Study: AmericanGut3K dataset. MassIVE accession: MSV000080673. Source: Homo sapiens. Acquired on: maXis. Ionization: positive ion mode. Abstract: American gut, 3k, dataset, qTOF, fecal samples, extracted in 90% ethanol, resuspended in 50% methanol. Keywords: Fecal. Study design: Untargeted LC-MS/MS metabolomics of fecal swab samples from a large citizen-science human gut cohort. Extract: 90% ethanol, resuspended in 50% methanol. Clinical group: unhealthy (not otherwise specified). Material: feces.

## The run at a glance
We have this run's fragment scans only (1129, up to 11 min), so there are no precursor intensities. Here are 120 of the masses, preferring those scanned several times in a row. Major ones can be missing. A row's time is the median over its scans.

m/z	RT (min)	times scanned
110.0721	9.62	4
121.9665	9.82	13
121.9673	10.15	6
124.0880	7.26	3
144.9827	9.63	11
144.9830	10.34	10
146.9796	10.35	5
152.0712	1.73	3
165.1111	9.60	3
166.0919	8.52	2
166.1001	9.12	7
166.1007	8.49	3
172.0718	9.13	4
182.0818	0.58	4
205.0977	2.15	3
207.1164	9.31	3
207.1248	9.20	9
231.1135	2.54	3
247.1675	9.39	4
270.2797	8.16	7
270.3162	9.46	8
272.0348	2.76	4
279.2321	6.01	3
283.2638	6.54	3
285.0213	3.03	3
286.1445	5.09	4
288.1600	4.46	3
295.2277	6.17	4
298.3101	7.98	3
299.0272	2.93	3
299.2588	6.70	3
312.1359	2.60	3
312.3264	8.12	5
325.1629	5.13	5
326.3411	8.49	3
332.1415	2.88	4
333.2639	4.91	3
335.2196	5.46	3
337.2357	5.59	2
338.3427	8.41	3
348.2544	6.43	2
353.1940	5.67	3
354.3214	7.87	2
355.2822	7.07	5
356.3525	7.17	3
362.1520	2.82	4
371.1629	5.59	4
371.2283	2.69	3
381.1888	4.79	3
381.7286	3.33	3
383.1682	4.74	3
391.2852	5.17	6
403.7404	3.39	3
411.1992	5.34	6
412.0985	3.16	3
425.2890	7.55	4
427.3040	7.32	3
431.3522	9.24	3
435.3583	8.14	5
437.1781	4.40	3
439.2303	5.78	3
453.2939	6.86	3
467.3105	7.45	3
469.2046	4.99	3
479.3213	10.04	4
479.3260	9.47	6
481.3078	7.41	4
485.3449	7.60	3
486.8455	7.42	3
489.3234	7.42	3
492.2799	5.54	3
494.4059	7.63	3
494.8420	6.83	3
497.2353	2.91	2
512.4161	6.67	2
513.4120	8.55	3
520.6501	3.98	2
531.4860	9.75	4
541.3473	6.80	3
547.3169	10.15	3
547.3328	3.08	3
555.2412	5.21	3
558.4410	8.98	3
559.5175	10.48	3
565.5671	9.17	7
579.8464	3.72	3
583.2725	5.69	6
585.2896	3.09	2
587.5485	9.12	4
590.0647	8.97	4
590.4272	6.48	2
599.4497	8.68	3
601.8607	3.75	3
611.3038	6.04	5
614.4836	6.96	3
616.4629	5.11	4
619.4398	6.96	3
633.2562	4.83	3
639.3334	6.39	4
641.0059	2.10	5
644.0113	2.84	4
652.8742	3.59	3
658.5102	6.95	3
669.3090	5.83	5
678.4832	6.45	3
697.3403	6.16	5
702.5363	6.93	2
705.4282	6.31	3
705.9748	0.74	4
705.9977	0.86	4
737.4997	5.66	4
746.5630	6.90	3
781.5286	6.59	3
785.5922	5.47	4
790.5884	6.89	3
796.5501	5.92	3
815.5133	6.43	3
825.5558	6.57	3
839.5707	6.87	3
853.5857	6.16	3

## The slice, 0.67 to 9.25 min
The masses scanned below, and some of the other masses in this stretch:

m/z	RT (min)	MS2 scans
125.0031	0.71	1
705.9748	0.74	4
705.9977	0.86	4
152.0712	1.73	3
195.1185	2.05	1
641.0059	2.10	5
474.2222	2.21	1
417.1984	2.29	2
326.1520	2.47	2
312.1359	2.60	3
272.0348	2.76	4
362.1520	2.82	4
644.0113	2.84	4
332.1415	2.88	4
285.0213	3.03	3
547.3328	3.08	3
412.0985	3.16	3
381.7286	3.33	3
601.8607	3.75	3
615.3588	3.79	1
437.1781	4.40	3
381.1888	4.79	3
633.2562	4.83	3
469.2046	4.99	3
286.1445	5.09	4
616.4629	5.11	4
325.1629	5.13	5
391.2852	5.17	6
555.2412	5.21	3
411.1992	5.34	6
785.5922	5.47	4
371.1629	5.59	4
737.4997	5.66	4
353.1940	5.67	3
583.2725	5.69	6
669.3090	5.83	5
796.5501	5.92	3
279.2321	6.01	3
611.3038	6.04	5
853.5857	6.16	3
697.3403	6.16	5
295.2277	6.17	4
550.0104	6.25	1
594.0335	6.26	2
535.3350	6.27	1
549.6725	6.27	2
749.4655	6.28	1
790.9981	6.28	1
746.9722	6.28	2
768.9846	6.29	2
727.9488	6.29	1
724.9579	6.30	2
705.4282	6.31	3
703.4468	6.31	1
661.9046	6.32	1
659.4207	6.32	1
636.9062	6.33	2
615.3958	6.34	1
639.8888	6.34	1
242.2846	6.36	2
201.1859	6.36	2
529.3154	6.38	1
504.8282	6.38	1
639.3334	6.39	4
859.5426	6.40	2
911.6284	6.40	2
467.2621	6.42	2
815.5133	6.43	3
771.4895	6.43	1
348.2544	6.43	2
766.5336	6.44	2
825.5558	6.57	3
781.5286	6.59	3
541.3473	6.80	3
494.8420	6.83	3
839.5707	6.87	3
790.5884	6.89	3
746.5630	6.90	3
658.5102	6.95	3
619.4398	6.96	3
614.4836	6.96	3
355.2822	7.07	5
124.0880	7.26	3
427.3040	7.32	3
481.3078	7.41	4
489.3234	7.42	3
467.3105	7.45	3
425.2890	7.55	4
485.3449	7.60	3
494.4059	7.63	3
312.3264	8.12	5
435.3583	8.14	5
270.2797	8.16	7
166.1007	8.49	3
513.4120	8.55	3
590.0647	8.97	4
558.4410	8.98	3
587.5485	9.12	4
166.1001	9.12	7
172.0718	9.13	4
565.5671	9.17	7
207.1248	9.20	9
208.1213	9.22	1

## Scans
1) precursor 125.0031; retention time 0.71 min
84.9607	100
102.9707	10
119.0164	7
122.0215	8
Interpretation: Likely inorganic or metal-containing ion. This scan alone may not settle the call. Estimated probability 0.61.

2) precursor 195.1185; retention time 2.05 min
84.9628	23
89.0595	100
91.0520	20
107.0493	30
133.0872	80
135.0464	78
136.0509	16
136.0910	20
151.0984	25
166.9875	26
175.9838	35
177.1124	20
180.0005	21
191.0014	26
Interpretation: Unknown.

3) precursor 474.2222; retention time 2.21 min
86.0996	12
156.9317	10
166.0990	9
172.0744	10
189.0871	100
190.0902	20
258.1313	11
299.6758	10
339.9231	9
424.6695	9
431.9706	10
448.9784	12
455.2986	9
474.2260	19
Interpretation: Ion formula probably C19H32N5O9+. This scan alone may not settle the call. Estimated probability 0.59.
Peaks: m/z 172.0744 C11H10NO+; m/z 189.0871 C7H13N2O4+; m/z 258.1313 C10H18N4O4+•

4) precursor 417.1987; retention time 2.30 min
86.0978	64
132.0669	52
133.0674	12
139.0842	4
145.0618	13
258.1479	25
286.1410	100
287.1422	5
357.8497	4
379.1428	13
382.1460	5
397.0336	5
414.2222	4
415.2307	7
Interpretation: Ion formula probably C17H29N4O8+. This scan alone may not settle the call. Estimated probability 0.56.
Peaks: m/z 132.0669 C8H8N2+•; m/z 258.1479 C16H20NO2+

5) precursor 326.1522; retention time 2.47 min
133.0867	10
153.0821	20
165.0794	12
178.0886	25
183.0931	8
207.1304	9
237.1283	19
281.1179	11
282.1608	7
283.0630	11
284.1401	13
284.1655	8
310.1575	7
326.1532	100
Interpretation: Precursor loses C2H2O to 284.1401, CO2 to 282.1608.

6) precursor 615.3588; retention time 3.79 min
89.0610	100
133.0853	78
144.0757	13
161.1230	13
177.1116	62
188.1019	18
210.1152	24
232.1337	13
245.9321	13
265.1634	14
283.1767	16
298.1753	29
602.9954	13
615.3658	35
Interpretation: Ion formula probably C28H55O14+. Another ion of the same compound would help confirm this.

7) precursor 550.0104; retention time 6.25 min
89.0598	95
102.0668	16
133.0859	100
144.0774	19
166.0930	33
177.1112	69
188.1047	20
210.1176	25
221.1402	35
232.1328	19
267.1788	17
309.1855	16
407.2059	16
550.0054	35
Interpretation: Low-mass fragments fit 133.0859 C6H13O3+, 89.0598 C4H9O2+. Possible markers: 133.0859 (polyethylene glycol unit), 89.0598 (polyethylene glycol unit).

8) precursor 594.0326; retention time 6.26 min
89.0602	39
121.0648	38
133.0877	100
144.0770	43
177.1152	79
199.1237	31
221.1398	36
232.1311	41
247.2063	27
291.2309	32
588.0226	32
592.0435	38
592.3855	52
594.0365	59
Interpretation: Low-mass fragments fit 121.0648 C8H9O+, 89.0602 C4H9O2+. Possible markers: 89.0602 (polyethylene glycol unit).

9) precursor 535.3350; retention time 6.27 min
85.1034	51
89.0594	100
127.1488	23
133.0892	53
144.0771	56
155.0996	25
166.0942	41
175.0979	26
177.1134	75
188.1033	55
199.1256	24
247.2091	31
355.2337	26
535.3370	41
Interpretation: Low-mass fragments fit 127.1488 C9H19+, 89.0594 C4H9O2+. Possible markers: 89.0594 (polyethylene glycol unit).

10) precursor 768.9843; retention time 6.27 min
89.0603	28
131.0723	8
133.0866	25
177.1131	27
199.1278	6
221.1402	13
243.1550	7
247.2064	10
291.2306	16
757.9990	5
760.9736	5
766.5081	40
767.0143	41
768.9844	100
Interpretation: Low-mass fragments fit 133.0866 C6H13O3+, 89.0603 C4H9O2+. Possible markers: 133.0866 (polyethylene glycol unit), 89.0603 (polyethylene glycol unit).

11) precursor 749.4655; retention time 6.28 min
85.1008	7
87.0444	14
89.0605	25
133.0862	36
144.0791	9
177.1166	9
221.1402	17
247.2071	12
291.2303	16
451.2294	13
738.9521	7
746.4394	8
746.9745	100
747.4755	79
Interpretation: Low-mass fragments fit 133.0862 C6H13O3+, 89.0605 C4H9O2+, 87.0444 C4H7O2+, 85.1008 C6H13+. Possible markers: 133.0862 (polyethylene glycol unit), 89.0605 (polyethylene glycol unit).

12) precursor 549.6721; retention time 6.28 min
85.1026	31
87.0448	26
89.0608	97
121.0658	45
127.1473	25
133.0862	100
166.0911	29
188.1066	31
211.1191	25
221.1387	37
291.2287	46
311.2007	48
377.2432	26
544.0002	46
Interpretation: Low-mass fragments fit 133.0862 C6H13O3+, 127.1473 C9H19+, 87.0448 C4H7O2+. Possible markers: 133.0862 (polyethylene glycol unit).

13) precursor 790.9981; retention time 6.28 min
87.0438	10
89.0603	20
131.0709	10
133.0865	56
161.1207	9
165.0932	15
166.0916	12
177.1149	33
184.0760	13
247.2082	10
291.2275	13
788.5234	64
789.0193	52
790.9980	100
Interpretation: Low-mass fragments fit 133.0865 C6H13O3+, 131.0709 C6H11O3+, 89.0603 C4H9O2+, 87.0438 C4H7O2+. Possible markers: 133.0865 (polyethylene glycol unit), 89.0603 (polyethylene glycol unit).

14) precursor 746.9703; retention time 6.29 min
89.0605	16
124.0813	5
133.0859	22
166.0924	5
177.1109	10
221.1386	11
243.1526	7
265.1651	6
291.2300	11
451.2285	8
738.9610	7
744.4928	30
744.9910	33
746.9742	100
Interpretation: Low-mass fragments fit 133.0859 C6H13O3+, 89.0605 C4H9O2+. Possible markers: 133.0859 (polyethylene glycol unit), 89.0605 (polyethylene glycol unit).

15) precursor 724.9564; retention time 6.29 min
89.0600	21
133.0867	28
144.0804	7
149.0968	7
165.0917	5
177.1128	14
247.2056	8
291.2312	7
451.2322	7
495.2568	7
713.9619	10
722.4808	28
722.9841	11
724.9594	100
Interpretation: Low-mass fragments fit 165.0917 C10H13O2+, 149.0968 C10H13O+, 144.0804 C10H10N+, 133.0867 C6H13O3+, 89.0600 C4H9O2+. Possible markers: 133.0867 (polyethylene glycol unit), 89.0600 (polyethylene glycol unit).

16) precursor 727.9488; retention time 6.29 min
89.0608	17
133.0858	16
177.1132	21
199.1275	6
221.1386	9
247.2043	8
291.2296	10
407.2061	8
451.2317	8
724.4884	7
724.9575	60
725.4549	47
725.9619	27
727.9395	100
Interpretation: No confident match or formula.

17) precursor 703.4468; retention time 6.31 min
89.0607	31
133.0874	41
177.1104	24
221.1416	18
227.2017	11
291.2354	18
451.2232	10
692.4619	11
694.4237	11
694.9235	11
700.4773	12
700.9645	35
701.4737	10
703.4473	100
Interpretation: No annotation.

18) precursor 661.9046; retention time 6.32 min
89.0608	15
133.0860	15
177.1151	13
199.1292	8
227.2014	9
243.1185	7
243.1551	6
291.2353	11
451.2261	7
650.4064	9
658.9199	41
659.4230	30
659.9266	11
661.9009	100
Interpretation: Low-mass fragments fit 133.0860 C6H13O3+. Possible markers: 133.0860 (polyethylene glycol unit).

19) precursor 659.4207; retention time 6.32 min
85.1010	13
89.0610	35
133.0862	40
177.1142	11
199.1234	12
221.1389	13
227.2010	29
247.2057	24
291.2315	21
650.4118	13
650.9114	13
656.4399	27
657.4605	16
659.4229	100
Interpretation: Ion formula probably C31H63O14+.

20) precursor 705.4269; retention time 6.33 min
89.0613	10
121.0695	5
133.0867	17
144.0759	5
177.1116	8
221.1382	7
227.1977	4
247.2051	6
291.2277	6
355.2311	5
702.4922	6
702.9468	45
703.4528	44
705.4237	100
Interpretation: Low-mass fragments fit 144.0759 C5H10N3O2+, 133.0867 C6H13O3+. Possible markers: 133.0867 (polyethylene glycol unit).

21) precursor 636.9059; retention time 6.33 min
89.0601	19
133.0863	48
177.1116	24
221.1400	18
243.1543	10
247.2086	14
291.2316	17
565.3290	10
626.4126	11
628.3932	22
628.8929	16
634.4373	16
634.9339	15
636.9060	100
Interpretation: Low-mass fragments fit 133.0863 C6H13O3+, 89.0601 C4H9O2+. Possible markers: 133.0863 (polyethylene glycol unit), 89.0601 (polyethylene glycol unit).

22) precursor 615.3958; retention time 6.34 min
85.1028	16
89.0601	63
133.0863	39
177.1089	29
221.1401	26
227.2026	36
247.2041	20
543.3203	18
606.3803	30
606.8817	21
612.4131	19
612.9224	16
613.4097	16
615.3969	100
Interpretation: Ion formula probably C29H59O13+. This scan alone may not settle the call.

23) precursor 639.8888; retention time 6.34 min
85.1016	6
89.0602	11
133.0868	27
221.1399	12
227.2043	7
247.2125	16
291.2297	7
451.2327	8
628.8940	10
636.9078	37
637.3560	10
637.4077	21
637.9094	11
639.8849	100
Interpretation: Low-mass fragments fit 89.0602 C4H9O2+, 85.1016 C6H13+. Possible markers: 89.0602 (polyethylene glycol unit).

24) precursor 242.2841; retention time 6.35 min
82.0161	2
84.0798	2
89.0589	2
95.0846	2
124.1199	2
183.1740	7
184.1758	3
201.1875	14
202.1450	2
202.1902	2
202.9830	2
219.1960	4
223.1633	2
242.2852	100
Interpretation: Ion formula probably C16H36N+.

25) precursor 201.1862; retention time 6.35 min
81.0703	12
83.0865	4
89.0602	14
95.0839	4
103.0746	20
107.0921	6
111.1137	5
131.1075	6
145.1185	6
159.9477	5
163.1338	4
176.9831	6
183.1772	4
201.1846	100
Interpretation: Composition C12H25O2+; not identified further. This scan alone may not settle the call.

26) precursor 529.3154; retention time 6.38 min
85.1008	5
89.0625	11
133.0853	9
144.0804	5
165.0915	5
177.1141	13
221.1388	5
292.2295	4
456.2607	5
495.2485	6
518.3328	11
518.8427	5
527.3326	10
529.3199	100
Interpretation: Low-mass fragments fit 165.0915 C10H13O2+, 144.0804 C10H10N+, 85.1008 C6H13+.

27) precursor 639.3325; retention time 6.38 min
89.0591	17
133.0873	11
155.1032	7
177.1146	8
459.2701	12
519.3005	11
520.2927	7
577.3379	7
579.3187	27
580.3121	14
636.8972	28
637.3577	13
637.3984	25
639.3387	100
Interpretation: Precursor loses C6H12O6 to 459.2701. Low-mass fragments fit 89.0591 C4H9O2+. Possible markers: 89.0591 (polyethylene glycol unit).

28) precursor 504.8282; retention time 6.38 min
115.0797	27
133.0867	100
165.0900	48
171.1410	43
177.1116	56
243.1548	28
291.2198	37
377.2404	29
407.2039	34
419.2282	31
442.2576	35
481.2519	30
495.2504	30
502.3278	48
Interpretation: No confident match or formula.

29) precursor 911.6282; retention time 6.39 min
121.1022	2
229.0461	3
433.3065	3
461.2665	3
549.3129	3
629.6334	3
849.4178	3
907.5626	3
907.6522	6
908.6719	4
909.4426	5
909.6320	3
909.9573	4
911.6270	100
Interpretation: Ion formula probably C45H92NaO16+. Another ion of the same compound would help confirm this.

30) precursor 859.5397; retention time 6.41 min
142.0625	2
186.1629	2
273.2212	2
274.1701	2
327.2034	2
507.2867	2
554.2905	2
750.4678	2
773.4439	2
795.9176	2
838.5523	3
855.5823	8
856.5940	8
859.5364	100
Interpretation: Ion formula probably C43H80NaO15+. This scan alone may not settle the call.

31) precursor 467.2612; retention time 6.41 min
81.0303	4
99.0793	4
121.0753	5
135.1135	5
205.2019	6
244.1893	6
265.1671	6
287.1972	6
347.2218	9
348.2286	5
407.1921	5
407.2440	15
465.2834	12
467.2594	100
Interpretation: Ion formula probably C23H40NaO8+. This scan alone may not settle the call.

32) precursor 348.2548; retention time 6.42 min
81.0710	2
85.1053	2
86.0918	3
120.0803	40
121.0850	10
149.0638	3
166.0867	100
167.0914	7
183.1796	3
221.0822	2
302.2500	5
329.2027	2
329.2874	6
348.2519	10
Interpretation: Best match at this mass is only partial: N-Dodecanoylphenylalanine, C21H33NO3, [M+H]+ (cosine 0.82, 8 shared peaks). Ranked ion formulas (unconfirmed): C21H34NO3+ 0.77. Top candidate: [M+H]+ of C21H33NO3. Under C21H34NO3+: assigned ions: 166.0867 C9H12NO2+, 120.0803 C8H10N+.

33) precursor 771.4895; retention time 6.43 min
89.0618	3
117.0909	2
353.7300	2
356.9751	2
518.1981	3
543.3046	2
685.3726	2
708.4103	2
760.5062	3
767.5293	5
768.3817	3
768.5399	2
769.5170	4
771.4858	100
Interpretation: Ion formula probably C39H72NaO13+. This scan alone may not settle the call.

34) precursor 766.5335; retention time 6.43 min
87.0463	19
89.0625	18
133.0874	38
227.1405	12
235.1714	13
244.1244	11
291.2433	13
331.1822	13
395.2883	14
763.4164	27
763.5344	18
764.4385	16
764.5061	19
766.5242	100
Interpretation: Ion formula probably C39H76NO13+. This scan alone may not settle the call.

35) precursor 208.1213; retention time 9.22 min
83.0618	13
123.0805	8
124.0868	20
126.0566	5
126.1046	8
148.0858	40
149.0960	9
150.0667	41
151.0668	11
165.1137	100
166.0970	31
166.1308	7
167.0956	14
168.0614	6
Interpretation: Low-mass fragments fit 149.0960 C10H13O+.

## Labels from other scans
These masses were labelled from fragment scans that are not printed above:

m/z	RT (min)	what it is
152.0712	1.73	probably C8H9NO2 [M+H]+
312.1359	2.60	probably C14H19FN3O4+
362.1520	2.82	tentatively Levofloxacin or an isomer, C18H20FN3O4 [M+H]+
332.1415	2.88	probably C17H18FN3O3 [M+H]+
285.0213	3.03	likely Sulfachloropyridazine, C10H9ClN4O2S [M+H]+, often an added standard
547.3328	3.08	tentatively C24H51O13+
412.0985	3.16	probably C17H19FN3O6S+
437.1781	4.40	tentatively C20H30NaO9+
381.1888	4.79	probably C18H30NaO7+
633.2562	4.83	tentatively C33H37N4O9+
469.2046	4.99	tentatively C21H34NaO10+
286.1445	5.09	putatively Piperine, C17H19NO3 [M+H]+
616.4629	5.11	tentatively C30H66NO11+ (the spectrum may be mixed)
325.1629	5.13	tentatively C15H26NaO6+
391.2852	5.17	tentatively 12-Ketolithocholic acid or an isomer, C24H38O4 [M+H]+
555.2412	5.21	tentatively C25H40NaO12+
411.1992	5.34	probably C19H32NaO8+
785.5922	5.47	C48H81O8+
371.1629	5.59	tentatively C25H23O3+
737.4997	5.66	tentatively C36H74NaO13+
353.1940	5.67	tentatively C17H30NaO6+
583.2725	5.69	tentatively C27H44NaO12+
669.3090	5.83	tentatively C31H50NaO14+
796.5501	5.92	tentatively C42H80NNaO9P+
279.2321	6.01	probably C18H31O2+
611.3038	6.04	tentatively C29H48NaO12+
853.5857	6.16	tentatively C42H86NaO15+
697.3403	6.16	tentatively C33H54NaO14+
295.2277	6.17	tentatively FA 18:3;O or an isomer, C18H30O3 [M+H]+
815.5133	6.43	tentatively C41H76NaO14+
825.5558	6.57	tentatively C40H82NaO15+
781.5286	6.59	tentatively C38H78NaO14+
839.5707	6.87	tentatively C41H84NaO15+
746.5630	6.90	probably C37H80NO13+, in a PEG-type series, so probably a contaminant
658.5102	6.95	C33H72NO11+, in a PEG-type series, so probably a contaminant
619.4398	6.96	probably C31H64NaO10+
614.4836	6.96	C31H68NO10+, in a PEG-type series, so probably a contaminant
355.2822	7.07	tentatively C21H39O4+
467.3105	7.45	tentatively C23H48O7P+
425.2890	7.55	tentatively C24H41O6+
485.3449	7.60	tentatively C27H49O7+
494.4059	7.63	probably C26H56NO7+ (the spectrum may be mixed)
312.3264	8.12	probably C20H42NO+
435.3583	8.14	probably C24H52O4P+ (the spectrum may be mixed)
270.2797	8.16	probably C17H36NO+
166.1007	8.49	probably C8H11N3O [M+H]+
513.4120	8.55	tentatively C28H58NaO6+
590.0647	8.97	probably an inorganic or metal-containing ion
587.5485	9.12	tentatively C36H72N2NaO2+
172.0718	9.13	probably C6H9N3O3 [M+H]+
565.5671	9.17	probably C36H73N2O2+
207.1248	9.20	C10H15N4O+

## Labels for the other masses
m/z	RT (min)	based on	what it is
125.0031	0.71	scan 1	probably an inorganic or metal-containing ion
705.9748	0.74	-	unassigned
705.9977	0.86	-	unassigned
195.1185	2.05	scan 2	unassigned
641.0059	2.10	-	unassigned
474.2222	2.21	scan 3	tentatively C19H32N5O9+
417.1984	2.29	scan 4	tentatively C17H29N4O8+
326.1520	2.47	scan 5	unassigned
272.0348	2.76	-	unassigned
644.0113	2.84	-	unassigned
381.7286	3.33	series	likely a PEG-type polymer or detergent, one of a series 44.026 Da apart in neutral mass
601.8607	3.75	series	likely a PEG-type polymer or detergent, one of a series 44.026 Da apart in neutral mass
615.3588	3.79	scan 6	tentatively C28H55O14+
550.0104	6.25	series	likely a PEG-type polymer or detergent, one of a series 44.026 Da apart in neutral mass
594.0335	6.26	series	likely a PEG-type polymer or detergent, one of a series 44.026 Da apart in neutral mass
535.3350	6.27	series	likely a PEG-type polymer or detergent, one of a series 44.026 Da apart in neutral mass
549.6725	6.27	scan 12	unassigned
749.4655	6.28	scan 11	unassigned
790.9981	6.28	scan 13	unassigned
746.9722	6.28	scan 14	unassigned
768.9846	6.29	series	likely a PEG-type polymer or detergent, one of a series 44.026 Da apart in neutral mass
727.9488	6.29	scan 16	unassigned
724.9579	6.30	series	likely a PEG-type polymer or detergent, one of a series 44.026 Da apart in neutral mass
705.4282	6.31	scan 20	unassigned
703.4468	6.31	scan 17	unassigned
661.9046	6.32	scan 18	unassigned
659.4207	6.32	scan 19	tentatively C31H63O14+
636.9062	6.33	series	likely a PEG-type polymer or detergent, one of a series 44.026 Da apart in neutral mass
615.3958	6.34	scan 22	tentatively C29H59O13+
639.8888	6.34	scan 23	unassigned
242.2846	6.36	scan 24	tentatively C16H36N+
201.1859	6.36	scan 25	probably C12H25O2+
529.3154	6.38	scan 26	unassigned
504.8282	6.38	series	likely a PEG-type polymer or detergent, one of a series 44.026 Da apart in neutral mass
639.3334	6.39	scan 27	unassigned
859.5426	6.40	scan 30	tentatively C43H80NaO15+
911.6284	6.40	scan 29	tentatively C45H92NaO16+
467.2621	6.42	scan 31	tentatively C23H40NaO8+
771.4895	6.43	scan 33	tentatively C39H72NaO13+
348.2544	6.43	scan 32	unassigned
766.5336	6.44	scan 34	tentatively C39H76NO13+, in a PEG-type series, so probably a contaminant
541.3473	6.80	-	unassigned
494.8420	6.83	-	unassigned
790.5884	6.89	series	likely a PEG-type polymer or detergent, one of a series 44.026 Da apart in neutral mass
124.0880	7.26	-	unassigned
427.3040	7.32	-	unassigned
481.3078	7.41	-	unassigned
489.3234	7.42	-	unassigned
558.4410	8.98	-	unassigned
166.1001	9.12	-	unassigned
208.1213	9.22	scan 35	unassigned